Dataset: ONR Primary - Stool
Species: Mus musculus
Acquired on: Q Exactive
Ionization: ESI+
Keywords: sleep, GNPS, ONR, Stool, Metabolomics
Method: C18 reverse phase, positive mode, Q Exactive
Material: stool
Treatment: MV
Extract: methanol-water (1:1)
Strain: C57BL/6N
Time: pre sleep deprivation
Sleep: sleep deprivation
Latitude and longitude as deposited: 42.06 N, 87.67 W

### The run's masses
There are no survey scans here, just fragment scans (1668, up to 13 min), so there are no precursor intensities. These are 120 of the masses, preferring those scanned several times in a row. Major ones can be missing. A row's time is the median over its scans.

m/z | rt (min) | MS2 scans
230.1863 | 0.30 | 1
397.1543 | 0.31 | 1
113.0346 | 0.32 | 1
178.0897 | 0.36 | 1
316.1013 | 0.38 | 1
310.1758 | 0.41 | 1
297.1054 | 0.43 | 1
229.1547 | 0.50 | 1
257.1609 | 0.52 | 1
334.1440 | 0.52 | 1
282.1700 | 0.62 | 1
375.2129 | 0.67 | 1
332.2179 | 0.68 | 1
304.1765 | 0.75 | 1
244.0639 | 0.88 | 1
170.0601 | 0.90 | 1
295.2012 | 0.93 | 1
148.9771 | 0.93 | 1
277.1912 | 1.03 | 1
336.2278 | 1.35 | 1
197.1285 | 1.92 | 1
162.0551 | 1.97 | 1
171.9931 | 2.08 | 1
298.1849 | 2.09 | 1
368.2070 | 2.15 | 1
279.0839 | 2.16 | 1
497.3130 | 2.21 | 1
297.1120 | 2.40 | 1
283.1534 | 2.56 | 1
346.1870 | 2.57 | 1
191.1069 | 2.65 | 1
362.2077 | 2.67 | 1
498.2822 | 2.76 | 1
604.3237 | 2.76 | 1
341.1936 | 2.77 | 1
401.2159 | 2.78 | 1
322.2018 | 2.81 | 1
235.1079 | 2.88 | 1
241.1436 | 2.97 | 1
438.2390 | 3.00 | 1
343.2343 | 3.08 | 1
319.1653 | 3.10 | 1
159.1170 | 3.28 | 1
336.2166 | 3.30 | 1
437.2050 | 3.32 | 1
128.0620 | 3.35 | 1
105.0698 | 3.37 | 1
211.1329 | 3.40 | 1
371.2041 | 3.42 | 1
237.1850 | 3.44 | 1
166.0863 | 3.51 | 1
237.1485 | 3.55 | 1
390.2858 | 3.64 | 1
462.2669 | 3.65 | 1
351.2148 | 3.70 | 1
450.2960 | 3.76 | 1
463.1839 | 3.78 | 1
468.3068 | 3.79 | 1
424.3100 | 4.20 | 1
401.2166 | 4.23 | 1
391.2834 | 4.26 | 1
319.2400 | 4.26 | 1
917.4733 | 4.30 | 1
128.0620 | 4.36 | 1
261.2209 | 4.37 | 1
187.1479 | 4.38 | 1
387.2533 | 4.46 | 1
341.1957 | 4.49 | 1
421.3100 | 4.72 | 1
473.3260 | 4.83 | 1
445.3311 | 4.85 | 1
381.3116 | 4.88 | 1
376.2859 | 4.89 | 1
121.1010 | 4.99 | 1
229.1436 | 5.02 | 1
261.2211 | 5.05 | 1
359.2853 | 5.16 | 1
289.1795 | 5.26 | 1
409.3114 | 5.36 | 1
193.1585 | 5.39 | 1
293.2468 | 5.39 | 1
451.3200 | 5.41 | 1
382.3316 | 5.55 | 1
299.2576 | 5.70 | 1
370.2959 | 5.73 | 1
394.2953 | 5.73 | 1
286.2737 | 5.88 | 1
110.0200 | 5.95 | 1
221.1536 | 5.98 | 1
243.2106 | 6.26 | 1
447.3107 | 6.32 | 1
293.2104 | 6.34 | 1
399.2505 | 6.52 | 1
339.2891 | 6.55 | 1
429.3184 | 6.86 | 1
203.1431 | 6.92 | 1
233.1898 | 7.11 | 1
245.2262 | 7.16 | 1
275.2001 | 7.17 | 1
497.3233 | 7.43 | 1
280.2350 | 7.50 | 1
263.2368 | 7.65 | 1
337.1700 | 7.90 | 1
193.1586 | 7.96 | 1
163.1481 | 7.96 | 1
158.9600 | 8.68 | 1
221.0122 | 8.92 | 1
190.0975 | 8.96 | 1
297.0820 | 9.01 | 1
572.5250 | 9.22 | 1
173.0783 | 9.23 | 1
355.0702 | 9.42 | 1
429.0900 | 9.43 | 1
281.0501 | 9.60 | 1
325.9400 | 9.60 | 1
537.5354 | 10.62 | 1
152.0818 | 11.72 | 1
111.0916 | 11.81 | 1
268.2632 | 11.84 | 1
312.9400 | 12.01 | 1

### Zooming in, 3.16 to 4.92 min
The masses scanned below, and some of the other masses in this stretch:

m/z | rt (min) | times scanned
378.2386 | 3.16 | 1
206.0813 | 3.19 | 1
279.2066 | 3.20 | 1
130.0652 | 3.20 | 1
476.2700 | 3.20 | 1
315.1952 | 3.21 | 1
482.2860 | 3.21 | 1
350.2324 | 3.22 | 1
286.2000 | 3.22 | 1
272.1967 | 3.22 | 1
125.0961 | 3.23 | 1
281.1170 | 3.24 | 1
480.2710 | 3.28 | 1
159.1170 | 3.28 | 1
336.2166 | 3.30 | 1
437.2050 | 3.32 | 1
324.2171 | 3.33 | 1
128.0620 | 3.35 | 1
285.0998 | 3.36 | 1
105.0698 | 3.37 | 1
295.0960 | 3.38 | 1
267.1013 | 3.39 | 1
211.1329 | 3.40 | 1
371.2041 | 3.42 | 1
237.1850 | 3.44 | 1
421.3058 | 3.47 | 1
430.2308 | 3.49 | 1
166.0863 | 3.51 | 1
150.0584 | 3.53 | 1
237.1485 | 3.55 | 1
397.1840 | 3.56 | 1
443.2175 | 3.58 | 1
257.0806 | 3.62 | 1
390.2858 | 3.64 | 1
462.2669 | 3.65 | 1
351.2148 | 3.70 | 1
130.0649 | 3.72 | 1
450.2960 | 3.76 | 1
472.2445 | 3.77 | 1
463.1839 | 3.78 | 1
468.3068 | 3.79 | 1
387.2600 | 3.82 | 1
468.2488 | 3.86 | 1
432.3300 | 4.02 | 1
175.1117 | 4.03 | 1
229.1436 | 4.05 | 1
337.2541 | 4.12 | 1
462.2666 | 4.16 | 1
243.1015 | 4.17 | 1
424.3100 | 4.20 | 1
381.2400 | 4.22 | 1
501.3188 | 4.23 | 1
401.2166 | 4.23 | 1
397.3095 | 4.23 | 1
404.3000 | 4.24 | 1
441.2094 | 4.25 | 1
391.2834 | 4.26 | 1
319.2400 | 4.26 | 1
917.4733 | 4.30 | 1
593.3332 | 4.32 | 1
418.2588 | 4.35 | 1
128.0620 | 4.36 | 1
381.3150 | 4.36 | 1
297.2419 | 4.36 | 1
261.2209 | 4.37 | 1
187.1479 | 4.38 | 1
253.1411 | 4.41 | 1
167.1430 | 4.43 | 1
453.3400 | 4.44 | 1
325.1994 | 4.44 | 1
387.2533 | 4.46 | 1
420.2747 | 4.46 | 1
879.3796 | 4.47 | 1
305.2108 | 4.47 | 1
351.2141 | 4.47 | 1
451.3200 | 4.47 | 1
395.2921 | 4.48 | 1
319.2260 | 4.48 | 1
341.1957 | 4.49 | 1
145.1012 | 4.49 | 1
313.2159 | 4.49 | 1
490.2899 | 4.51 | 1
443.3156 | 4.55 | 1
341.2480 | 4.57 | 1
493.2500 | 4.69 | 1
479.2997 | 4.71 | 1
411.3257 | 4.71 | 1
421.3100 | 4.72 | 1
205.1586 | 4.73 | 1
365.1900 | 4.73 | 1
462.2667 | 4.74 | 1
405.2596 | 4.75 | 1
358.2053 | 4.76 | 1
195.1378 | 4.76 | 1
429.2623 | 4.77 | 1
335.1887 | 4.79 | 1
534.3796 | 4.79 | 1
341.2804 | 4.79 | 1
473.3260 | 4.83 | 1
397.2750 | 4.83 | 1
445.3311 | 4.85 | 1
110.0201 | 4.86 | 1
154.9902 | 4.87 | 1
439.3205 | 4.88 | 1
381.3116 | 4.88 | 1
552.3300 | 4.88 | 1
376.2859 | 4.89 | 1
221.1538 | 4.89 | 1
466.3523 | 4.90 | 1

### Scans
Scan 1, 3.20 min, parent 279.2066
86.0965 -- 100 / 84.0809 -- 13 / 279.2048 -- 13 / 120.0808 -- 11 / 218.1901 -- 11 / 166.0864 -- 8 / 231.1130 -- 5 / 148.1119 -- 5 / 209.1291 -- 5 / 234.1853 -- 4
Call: Ion formula probably C16H27N2O2+. A better scan would help confirm this. Estimated probability 0.75.
Assigned peaks: m/z 84.0809 C5H10N+; m/z 86.0965 C5H12N+; m/z 120.0808 C8H10N+; m/z 148.1119 C10H14N+; m/z 166.0864 C9H12NO2+; m/z 209.1291 C11H17N2O2+ (C5H10 lost); m/z 218.1901 C15H24N+ (CH3NO2 lost); m/z 234.1853 C15H24NO+ (CH3NO lost); m/z 279.2048 precursor

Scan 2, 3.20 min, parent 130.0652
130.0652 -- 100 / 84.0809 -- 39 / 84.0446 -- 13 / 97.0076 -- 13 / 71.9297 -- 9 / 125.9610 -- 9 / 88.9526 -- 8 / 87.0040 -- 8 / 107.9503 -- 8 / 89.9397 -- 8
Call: The ion is C9H8N+. A better scan would help confirm this.

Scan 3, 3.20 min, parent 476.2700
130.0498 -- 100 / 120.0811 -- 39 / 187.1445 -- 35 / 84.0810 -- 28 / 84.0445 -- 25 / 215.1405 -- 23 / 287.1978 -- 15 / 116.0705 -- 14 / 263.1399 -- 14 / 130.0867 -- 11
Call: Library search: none. No confident formula. Fragments with one fitting formula: 130.0867 C6H12NO2+, 130.0498 C5H8NO3+, 120.0811 C8H10N+, 116.0705 C5H10NO2+, 84.0810 C5H10N+, 84.0445 C4H6NO+.

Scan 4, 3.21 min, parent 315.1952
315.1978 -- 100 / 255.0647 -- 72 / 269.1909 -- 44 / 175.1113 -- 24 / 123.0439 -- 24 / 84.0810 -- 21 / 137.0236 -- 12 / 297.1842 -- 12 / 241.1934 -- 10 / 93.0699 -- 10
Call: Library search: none. No confident formula. Mass differences fit H2O to 297.1842, CH2O2 to 269.1909. Fragments with one fitting formula: 123.0439 C7H7O2+, 93.0699 C7H9+, 84.0810 C5H10N+.

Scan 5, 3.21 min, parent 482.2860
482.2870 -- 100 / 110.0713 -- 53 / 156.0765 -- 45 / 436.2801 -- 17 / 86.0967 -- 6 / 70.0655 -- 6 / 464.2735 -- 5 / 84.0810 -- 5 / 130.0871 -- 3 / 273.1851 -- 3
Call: Likely formula C24H39N3O7 ([M+H]+, ion C24H40N3O7+). A better scan would help confirm this. Estimated probability 0.73.
Assigned peaks: m/z 70.0655 C4H8N+; m/z 84.0810 C5H10N+; m/z 86.0967 C5H12N+; m/z 110.0713 C5H8N3+; m/z 130.0871 C6H12NO2+; m/z 156.0765 C6H10N3O2+; m/z 273.1851 C18H25O2+; m/z 436.2801 C23H38N3O5+ (CH2O2 lost); m/z 482.2870 precursor

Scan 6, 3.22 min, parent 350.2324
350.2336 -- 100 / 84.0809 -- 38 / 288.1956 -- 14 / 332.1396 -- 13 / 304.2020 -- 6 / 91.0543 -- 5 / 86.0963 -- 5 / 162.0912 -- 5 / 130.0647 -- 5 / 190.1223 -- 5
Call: Ion formula probably C20H32NO4+. Estimated probability 0.83.
Assigned peaks: m/z 84.0809 C5H10N+; m/z 86.0963 C5H12N+; m/z 91.0543 C7H7+; m/z 130.0647 C9H8N+; m/z 162.0912 C10H12NO+; m/z 190.1223 C12H16NO+; m/z 288.1956 C18H26NO2+ (C2H6O2 lost); m/z 350.2336 precursor

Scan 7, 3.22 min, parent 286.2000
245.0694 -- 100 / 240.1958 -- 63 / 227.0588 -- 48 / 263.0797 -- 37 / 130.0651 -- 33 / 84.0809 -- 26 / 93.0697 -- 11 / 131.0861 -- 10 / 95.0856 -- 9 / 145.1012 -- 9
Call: Ion formula probably C15H28NO4+. A better scan would help confirm this. Some main peaks are unassigned, so the spectrum may be mixed.

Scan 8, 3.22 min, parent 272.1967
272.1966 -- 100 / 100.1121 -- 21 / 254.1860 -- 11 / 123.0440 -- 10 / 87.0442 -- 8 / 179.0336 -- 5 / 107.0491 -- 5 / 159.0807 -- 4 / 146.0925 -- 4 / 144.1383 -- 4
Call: Ion formula probably C13H26N3O3+. Estimated probability 0.82.
Assigned peaks: m/z 87.0442 C4H7O2+; m/z 100.1121 C6H14N+; m/z 107.0491 C7H7O+; m/z 123.0440 C7H7O2+; m/z 144.1383 C8H18NO+; m/z 146.0925 C5H12N3O2+; m/z 254.1860 C13H24N3O2+ (H2O lost); m/z 272.1966 precursor

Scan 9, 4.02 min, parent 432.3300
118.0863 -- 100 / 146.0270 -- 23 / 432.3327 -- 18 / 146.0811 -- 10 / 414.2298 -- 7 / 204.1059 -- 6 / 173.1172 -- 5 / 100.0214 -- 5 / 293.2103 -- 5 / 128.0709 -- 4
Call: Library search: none. No confident formula. Fragments with one fitting formula: 146.0811 C6H12NO3+, 118.0863 C5H12NO2+.

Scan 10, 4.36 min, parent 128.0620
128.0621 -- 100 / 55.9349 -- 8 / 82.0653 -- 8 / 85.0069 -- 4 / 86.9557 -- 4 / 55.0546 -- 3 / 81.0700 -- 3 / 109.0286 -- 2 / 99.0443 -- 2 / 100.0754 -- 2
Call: Reads as inorganic or metal-containing ion. A better scan would help confirm this. Estimated probability 0.78.

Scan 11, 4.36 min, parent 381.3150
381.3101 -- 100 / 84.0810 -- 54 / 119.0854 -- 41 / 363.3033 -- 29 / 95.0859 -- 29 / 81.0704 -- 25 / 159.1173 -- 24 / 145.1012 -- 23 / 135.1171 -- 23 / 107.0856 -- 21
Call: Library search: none. No confident formula. Fragments with one fitting formula: 159.1173 C12H15+, 145.1012 C11H13+, 135.1171 C10H15+, 119.0854 C9H11+, 107.0856 C8H11+, 95.0859 C7H11+, 84.0810 C5H10N+, 81.0704 C6H9+.

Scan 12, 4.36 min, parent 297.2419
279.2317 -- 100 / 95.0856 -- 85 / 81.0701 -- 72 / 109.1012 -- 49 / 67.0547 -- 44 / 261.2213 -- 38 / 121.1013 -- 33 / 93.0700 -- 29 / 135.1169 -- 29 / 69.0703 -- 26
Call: Tentatively the lipid FA 18:1;O2 (C18H34O4, [M+H-H2O]+). Estimated probability 0.55.
Assigned peaks: m/z 67.0547 C5H7+; m/z 69.0703 C5H9+; m/z 81.0701 C6H9+; m/z 93.0700 C7H9+; m/z 95.0856 C7H11+; m/z 109.1012 C8H13+; m/z 121.1013 C9H13+; m/z 135.1169 C10H15+; m/z 261.2213 C18H29O+ (2 H2O lost); m/z 279.2317 C18H31O2+ (H2O lost)

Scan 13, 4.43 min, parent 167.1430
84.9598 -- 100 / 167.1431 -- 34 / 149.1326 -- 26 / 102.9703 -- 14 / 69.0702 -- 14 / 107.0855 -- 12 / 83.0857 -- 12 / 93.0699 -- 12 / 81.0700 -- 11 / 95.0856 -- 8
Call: The ion is C11H19O+.

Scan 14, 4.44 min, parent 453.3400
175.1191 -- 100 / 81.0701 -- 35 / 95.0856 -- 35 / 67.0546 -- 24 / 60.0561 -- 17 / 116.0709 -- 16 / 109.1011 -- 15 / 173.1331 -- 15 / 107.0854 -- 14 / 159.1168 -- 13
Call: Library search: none. No confident formula. Fragments with one fitting formula: 173.1331 C13H17+, 159.1168 C12H15+, 116.0709 C5H10NO2+, 109.1011 C8H13+, 107.0854 C8H11+, 95.0856 C7H11+, 81.0701 C6H9+, 67.0546 C5H7+.

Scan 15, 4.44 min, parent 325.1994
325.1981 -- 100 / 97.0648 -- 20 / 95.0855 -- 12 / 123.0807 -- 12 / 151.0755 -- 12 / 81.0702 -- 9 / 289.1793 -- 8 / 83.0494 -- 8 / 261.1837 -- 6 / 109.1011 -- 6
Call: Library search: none. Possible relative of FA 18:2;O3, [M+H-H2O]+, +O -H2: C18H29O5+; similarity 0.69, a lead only. Formula candidates: C18H29O5+, score 0.63. If C18H29O5+: peaks explained: 289.1793 C18H25O3+, 151.0755 C9H11O2+, 123.0807 C8H11O+, 109.1011 C8H13+, 97.0648 C6H9O+, 95.0855 C7H11+, 83.0494 C5H7O+, 81.0702 C6H9+. Mass differences fit 2 H2O to 289.1793, CH2O2 + H2O to 261.1837.

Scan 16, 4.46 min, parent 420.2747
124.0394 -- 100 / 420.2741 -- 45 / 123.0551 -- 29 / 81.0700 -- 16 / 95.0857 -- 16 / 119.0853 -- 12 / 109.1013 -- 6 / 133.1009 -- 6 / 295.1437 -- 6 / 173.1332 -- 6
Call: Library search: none. Formula candidates: C24H38NO5+, score 0.79. If C24H38NO5+: assigned product ions: 173.1332 C13H17+, 133.1009 C10H13+, 119.0853 C9H11+, 109.1013 C8H13+, 95.0857 C7H11+, 81.0700 C6H9+.

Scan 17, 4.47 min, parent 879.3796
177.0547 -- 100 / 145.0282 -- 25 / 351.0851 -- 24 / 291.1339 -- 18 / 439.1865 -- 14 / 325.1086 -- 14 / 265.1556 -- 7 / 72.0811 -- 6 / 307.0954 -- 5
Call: The ion is C48H55N4O12+. A better scan would help confirm this. Estimated probability 0.94.
Assigned peaks: m/z 72.0811 C4H10N+; m/z 145.0282 C9H5O2+; m/z 177.0547 C10H9O3+; m/z 265.1556 C14H21N2O3+; m/z 291.1339 C15H19N2O4+; m/z 325.1086 C20H13N4O+; m/z 439.1865 C24H27N2O6+

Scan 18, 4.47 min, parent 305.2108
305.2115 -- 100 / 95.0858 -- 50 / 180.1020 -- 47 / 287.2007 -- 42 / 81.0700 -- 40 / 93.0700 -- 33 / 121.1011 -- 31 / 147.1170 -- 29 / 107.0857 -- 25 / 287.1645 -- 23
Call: Ion formula probably C19H29O3+. Estimated probability 0.78.
Assigned peaks: m/z 81.0700 C6H9+; m/z 93.0700 C7H9+; m/z 95.0858 C7H11+; m/z 107.0857 C8H11+; m/z 121.1011 C9H13+; m/z 147.1170 C11H15+; m/z 287.2007 C19H27O2+ (H2O lost); m/z 305.2115 precursor

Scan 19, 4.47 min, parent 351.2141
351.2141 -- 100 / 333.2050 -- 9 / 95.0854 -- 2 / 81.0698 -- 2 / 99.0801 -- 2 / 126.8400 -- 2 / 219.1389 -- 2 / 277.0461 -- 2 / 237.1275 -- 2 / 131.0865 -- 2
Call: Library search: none. No confident formula. Mass differences fit H2O to 333.2050. Fragments with one fitting formula: 95.0854 C7H11+, 81.0698 C6H9+.

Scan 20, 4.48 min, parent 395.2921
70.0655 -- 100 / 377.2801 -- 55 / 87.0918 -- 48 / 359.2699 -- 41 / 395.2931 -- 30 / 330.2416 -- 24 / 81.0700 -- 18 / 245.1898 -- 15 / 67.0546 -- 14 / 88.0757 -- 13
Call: Likely formula C22H38N2O4 ([M+H]+, ion C22H39N2O4+). Estimated probability 0.83.
Assigned peaks: m/z 67.0546 C5H7+; m/z 70.0655 C4H8N+; m/z 81.0700 C6H9+; m/z 87.0918 C4H11N2+; m/z 88.0757 C4H10NO+; m/z 245.1898 C17H25O+; m/z 330.2416 C21H32NO2+; m/z 359.2699 C22H35N2O2+ (2 H2O lost); m/z 377.2801 C22H37N2O3+ (H2O lost); m/z 395.2931 precursor

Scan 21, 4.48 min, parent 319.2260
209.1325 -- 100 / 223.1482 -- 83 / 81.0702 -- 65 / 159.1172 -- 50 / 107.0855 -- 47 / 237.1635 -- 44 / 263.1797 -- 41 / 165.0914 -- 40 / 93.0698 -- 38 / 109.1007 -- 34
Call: Ion formula probably C20H31O3+. Estimated probability 0.80.
Assigned peaks: m/z 81.0702 C6H9+; m/z 93.0698 C7H9+; m/z 107.0855 C8H11+; m/z 109.1007 C8H13+; m/z 159.1172 C12H15+; m/z 165.0914 C10H13O2+; m/z 223.1482 C17H19+; m/z 237.1635 C18H21+

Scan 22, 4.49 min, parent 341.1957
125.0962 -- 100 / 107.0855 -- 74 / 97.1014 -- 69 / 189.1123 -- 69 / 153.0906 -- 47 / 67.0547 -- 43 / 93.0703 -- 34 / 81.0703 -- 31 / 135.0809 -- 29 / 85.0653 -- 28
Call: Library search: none. No confident formula. Fragments with one fitting formula: 135.0809 C9H11O+, 125.0962 C8H13O+, 107.0855 C8H11+, 97.1014 C7H13+, 93.0703 C7H9+, 85.0653 C5H9O+, 81.0703 C6H9+, 67.0547 C5H7+.

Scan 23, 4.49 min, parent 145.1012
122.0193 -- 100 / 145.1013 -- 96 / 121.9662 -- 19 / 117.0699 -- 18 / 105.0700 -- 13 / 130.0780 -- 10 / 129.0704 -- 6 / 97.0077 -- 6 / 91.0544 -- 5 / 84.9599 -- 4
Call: The ion is C11H13+.

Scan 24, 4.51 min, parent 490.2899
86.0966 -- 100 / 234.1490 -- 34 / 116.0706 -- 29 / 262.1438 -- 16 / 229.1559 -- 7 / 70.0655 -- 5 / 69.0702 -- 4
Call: Ion formula probably C26H40N3O6+. Estimated probability 0.86.
Assigned peaks: m/z 69.0702 C5H9+; m/z 70.0655 C4H8N+; m/z 86.0966 C5H12N+; m/z 116.0706 C5H10NO2+; m/z 234.1490 C14H20NO2+; m/z 262.1438 C15H20NO3+

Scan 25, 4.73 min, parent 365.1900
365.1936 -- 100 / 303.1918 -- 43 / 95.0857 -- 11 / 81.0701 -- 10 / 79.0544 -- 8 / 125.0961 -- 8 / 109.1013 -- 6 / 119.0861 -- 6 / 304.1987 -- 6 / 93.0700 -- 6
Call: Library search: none. No confident formula. Fragments with one fitting formula: 125.0961 C8H13O+, 119.0861 C9H11+, 109.1013 C8H13+, 95.0857 C7H11+, 93.0700 C7H9+, 81.0701 C6H9+, 79.0544 C6H7+.

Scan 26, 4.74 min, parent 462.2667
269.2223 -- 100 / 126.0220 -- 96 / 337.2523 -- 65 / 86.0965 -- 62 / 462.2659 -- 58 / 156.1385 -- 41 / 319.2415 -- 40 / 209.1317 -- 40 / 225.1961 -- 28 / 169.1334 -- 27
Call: Ion formula probably C26H40NO4S+. Estimated probability 0.64.
Assigned peaks: m/z 86.0965 C5H12N+; m/z 126.0220 C2H8NO3S+; m/z 156.1385 C9H18NO+; m/z 209.1317 C16H17+; m/z 319.2415 C24H31+; m/z 337.2523 C24H33O+; m/z 462.2659 precursor

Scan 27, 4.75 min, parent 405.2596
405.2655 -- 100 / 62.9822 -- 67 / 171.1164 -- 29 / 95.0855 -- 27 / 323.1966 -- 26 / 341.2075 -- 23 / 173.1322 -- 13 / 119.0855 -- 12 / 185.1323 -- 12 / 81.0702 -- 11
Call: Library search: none. No confident formula. Fragments with one fitting formula: 173.1322 C13H17+, 171.1164 C13H15+, 119.0855 C9H11+, 95.0855 C7H11+, 81.0702 C6H9+.

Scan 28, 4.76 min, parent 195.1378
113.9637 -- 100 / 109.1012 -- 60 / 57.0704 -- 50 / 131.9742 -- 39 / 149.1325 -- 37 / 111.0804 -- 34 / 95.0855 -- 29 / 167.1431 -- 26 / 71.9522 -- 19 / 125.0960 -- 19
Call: Likely formula C12H18O2 ([M+H]+, ion C12H19O2+). Estimated probability 0.73.
Assigned peaks: m/z 57.0704 C4H9+; m/z 95.0855 C7H11+; m/z 109.1012 C8H13+ (C4H6O2 lost); m/z 111.0804 C7H11O+ (C5H8O lost); m/z 125.0960 C8H13O+ (C4H6O lost); m/z 149.1325 C11H17+ (CH2O2 lost); m/z 167.1431 C11H19O+ (CO lost)

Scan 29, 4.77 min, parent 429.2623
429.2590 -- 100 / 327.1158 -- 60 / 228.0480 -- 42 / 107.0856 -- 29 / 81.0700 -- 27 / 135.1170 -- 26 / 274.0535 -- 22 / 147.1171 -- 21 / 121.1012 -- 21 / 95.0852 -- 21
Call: Ion formula probably C24H38NaO5+. Estimated probability 0.62.
Assigned peaks: m/z 81.0700 C6H9+; m/z 95.0852 C7H11+; m/z 107.0856 C8H11+; m/z 121.1012 C9H13+; m/z 135.1170 C10H15+; m/z 147.1171 C11H15+; m/z 429.2590 precursor

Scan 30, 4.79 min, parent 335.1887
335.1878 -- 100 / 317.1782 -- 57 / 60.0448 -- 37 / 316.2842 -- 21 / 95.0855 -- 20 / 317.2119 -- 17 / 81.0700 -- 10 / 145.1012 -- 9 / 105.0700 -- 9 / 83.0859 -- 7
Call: Ion formula probably C19H28ClN2O+. A better scan would help confirm this. Estimated probability 0.82.
Assigned peaks: m/z 60.0448 C2H6NO+; m/z 81.0700 C6H9+; m/z 83.0859 C6H11+; m/z 95.0855 C7H11+; m/z 105.0700 C8H9+; m/z 145.1012 C11H13+; m/z 317.1782 C19H26ClN2+ (H2O lost); m/z 335.1878 precursor

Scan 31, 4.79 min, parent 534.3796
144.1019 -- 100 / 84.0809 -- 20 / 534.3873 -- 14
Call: Ion formula probably C31H52NO6+. A better scan would help confirm this. Estimated probability 0.77.
Assigned peaks: m/z 84.0809 C5H10N+; m/z 144.1019 C7H14NO2+

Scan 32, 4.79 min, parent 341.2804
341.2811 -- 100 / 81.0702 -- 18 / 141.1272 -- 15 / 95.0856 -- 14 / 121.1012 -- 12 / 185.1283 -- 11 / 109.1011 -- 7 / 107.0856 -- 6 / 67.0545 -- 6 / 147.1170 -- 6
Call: Ion formula probably C19H37N2O3+. A better scan would help confirm this. Estimated probability 0.81.
Assigned peaks: m/z 67.0545 C5H7+; m/z 81.0702 C6H9+; m/z 95.0856 C7H11+; m/z 107.0856 C8H11+; m/z 109.1011 C8H13+; m/z 121.1012 C9H13+; m/z 141.1272 C9H17O+; m/z 147.1170 C11H15+; m/z 185.1283 C9H17N2O2+; m/z 341.2811 precursor

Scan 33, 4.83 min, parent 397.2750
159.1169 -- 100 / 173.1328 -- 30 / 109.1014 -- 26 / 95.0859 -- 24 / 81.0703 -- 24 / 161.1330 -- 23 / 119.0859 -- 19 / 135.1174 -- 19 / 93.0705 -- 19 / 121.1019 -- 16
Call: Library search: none. Formula candidates: C26H37O3+, score 0.42. Fragments with one fitting formula: 173.1328 C13H17+, 161.1330 C12H17+, 159.1169 C12H15+, 135.1174 C10H15+, 121.1019 C9H13+, 119.0859 C9H11+, 109.1014 C8H13+, 95.0859 C7H11+, 93.0705 C7H9+, 81.0703 C6H9+.

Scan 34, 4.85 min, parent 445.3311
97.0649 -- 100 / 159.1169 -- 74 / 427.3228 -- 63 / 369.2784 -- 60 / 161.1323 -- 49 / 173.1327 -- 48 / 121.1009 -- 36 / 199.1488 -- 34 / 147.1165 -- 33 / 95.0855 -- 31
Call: Likely formula C28H44O4 ([M+H]+, ion C28H45O4+). Estimated probability 0.74.
Assigned peaks: m/z 95.0855 C7H11+; m/z 97.0649 C6H9O+; m/z 121.1009 C9H13+; m/z 147.1165 C11H15+; m/z 159.1169 C12H15+; m/z 161.1323 C12H17+; m/z 173.1327 C13H17+; m/z 199.1488 C15H19+; m/z 369.2784 C25H37O2+ (C3H8O2 lost)

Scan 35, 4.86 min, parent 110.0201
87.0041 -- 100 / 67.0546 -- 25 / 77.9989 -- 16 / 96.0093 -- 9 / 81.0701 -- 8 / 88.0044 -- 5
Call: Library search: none. No confident formula.

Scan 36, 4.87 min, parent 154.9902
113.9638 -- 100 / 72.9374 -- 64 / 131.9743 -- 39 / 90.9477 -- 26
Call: Reads as inorganic or metal-containing ion. Estimated probability 0.80.

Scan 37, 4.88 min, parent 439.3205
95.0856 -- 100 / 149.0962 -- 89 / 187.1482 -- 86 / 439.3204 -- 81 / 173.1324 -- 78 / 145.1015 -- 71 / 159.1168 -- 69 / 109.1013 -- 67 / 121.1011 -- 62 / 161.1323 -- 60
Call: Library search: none. No confident formula. Fragments with one fitting formula: 173.1324 C13H17+, 161.1323 C12H17+, 159.1168 C12H15+, 149.0962 C10H13O+, 145.1015 C11H13+, 121.1011 C9H13+, 109.1013 C8H13+, 95.0856 C7H11+.

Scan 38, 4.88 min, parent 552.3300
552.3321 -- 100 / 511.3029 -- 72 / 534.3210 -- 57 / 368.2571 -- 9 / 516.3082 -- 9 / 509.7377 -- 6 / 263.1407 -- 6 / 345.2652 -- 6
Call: Ion formula probably C26H51NO9P+. A better scan would help confirm this. Estimated probability 0.78.
Assigned peaks: m/z 263.1407 C12H24O4P+; m/z 511.3029 C24H48O9P+ (C2H3N lost); m/z 516.3082 C26H47NO7P+ (2 H2O lost); m/z 534.3210 C26H49NO8P+ (H2O lost); m/z 552.3321 precursor

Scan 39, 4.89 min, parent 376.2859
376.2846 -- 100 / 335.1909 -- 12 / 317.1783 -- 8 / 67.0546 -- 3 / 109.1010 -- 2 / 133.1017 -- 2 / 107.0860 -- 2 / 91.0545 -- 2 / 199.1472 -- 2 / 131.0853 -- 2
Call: Ion formula probably C23H38NO3+. A better scan would help confirm this. Estimated probability 0.84.
Assigned peaks: m/z 67.0546 C5H7+; m/z 91.0545 C7H7+; m/z 107.0860 C8H11+; m/z 109.1010 C8H13+; m/z 131.0853 C10H11+; m/z 133.1017 C10H13+; m/z 376.2846 precursor

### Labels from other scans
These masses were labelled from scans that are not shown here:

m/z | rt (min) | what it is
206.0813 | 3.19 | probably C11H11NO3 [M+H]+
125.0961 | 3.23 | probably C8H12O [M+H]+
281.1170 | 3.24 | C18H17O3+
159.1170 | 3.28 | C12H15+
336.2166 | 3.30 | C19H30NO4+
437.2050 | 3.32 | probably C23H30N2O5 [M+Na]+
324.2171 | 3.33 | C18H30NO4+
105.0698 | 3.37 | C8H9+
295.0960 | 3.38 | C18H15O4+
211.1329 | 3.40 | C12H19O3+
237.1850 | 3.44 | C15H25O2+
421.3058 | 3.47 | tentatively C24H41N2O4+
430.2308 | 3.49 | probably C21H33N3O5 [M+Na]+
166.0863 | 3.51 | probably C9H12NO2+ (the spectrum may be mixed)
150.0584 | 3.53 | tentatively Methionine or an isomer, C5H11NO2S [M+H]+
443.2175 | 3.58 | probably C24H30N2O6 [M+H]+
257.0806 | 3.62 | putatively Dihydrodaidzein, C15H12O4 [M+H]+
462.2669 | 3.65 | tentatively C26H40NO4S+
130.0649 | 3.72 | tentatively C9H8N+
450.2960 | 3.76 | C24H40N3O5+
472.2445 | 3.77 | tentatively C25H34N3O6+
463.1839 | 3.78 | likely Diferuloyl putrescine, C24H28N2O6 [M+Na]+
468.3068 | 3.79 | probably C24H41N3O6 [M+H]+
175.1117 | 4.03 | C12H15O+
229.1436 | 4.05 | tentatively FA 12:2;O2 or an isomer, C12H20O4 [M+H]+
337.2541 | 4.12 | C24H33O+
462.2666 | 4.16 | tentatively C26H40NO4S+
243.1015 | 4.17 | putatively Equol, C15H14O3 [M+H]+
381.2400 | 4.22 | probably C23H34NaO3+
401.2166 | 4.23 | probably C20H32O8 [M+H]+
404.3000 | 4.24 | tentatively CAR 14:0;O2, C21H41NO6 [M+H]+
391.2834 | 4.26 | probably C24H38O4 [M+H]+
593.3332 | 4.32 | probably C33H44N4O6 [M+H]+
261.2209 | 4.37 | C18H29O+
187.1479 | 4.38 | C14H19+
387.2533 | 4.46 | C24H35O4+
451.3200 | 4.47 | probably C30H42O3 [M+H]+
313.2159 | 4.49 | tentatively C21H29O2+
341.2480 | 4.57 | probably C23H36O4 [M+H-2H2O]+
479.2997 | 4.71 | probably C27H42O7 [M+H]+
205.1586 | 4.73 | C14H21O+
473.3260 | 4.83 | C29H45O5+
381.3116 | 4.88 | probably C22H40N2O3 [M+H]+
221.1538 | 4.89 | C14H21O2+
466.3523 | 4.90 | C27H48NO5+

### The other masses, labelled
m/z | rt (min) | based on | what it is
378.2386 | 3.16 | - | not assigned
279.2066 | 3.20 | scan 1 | tentatively C16H27N2O2+
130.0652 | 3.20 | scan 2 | probably C9H8N+
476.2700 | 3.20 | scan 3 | not assigned
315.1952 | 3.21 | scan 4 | not assigned
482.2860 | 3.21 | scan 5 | probably C24H39N3O7 [M+H]+
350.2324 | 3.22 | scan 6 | tentatively C20H32NO4+
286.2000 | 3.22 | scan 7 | tentatively C15H28NO4+ (the spectrum may be mixed)
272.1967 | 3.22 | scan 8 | tentatively C13H26N3O3+
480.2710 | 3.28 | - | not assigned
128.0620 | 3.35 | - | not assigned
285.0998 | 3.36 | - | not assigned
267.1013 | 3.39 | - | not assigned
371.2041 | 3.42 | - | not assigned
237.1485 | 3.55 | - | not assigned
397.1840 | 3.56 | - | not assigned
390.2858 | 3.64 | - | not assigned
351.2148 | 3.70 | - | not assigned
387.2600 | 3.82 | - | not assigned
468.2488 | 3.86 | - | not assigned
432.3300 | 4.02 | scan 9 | not assigned
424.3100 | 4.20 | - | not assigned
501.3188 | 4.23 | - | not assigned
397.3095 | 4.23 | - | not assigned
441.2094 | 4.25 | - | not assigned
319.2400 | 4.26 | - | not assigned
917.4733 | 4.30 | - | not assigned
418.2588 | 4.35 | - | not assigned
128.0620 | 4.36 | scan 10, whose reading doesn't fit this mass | not assigned
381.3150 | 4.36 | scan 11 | not assigned
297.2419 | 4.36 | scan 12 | tentatively FA 18:1;O2, C18H34O4 [M+H-H2O]+
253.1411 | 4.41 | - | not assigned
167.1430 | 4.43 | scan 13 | probably C11H19O+
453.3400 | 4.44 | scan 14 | not assigned
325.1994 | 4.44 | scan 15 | not assigned
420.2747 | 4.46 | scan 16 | not assigned
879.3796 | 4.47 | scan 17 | probably C48H55N4O12+
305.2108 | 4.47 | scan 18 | tentatively C19H29O3+
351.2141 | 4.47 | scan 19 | not assigned
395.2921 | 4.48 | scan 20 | probably C22H38N2O4 [M+H]+
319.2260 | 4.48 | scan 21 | tentatively C20H31O3+
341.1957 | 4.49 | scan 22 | not assigned
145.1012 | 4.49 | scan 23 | probably C11H13+
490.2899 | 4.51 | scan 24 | tentatively C26H40N3O6+
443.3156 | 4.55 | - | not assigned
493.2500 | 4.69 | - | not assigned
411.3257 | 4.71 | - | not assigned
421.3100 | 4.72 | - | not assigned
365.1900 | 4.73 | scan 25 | not assigned
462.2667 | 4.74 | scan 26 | tentatively C26H40NO4S+
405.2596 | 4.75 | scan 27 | not assigned
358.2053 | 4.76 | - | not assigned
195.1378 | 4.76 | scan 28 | probably C12H18O2 [M+H]+
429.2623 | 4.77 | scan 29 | tentatively C24H38NaO5+
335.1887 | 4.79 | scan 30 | tentatively C19H28ClN2O+
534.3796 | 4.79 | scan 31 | tentatively C31H52NO6+
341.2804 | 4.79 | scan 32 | tentatively C19H37N2O3+
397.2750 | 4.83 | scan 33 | not assigned
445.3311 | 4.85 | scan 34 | probably C28H44O4 [M+H]+
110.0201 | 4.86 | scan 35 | not assigned
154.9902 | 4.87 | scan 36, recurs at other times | probably an inorganic or metal-containing ion (perhaps background, or a peak's tail)
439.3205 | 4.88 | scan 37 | not assigned
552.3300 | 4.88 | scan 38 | tentatively C26H51NO9P+
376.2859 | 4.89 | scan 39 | tentatively C23H38NO3+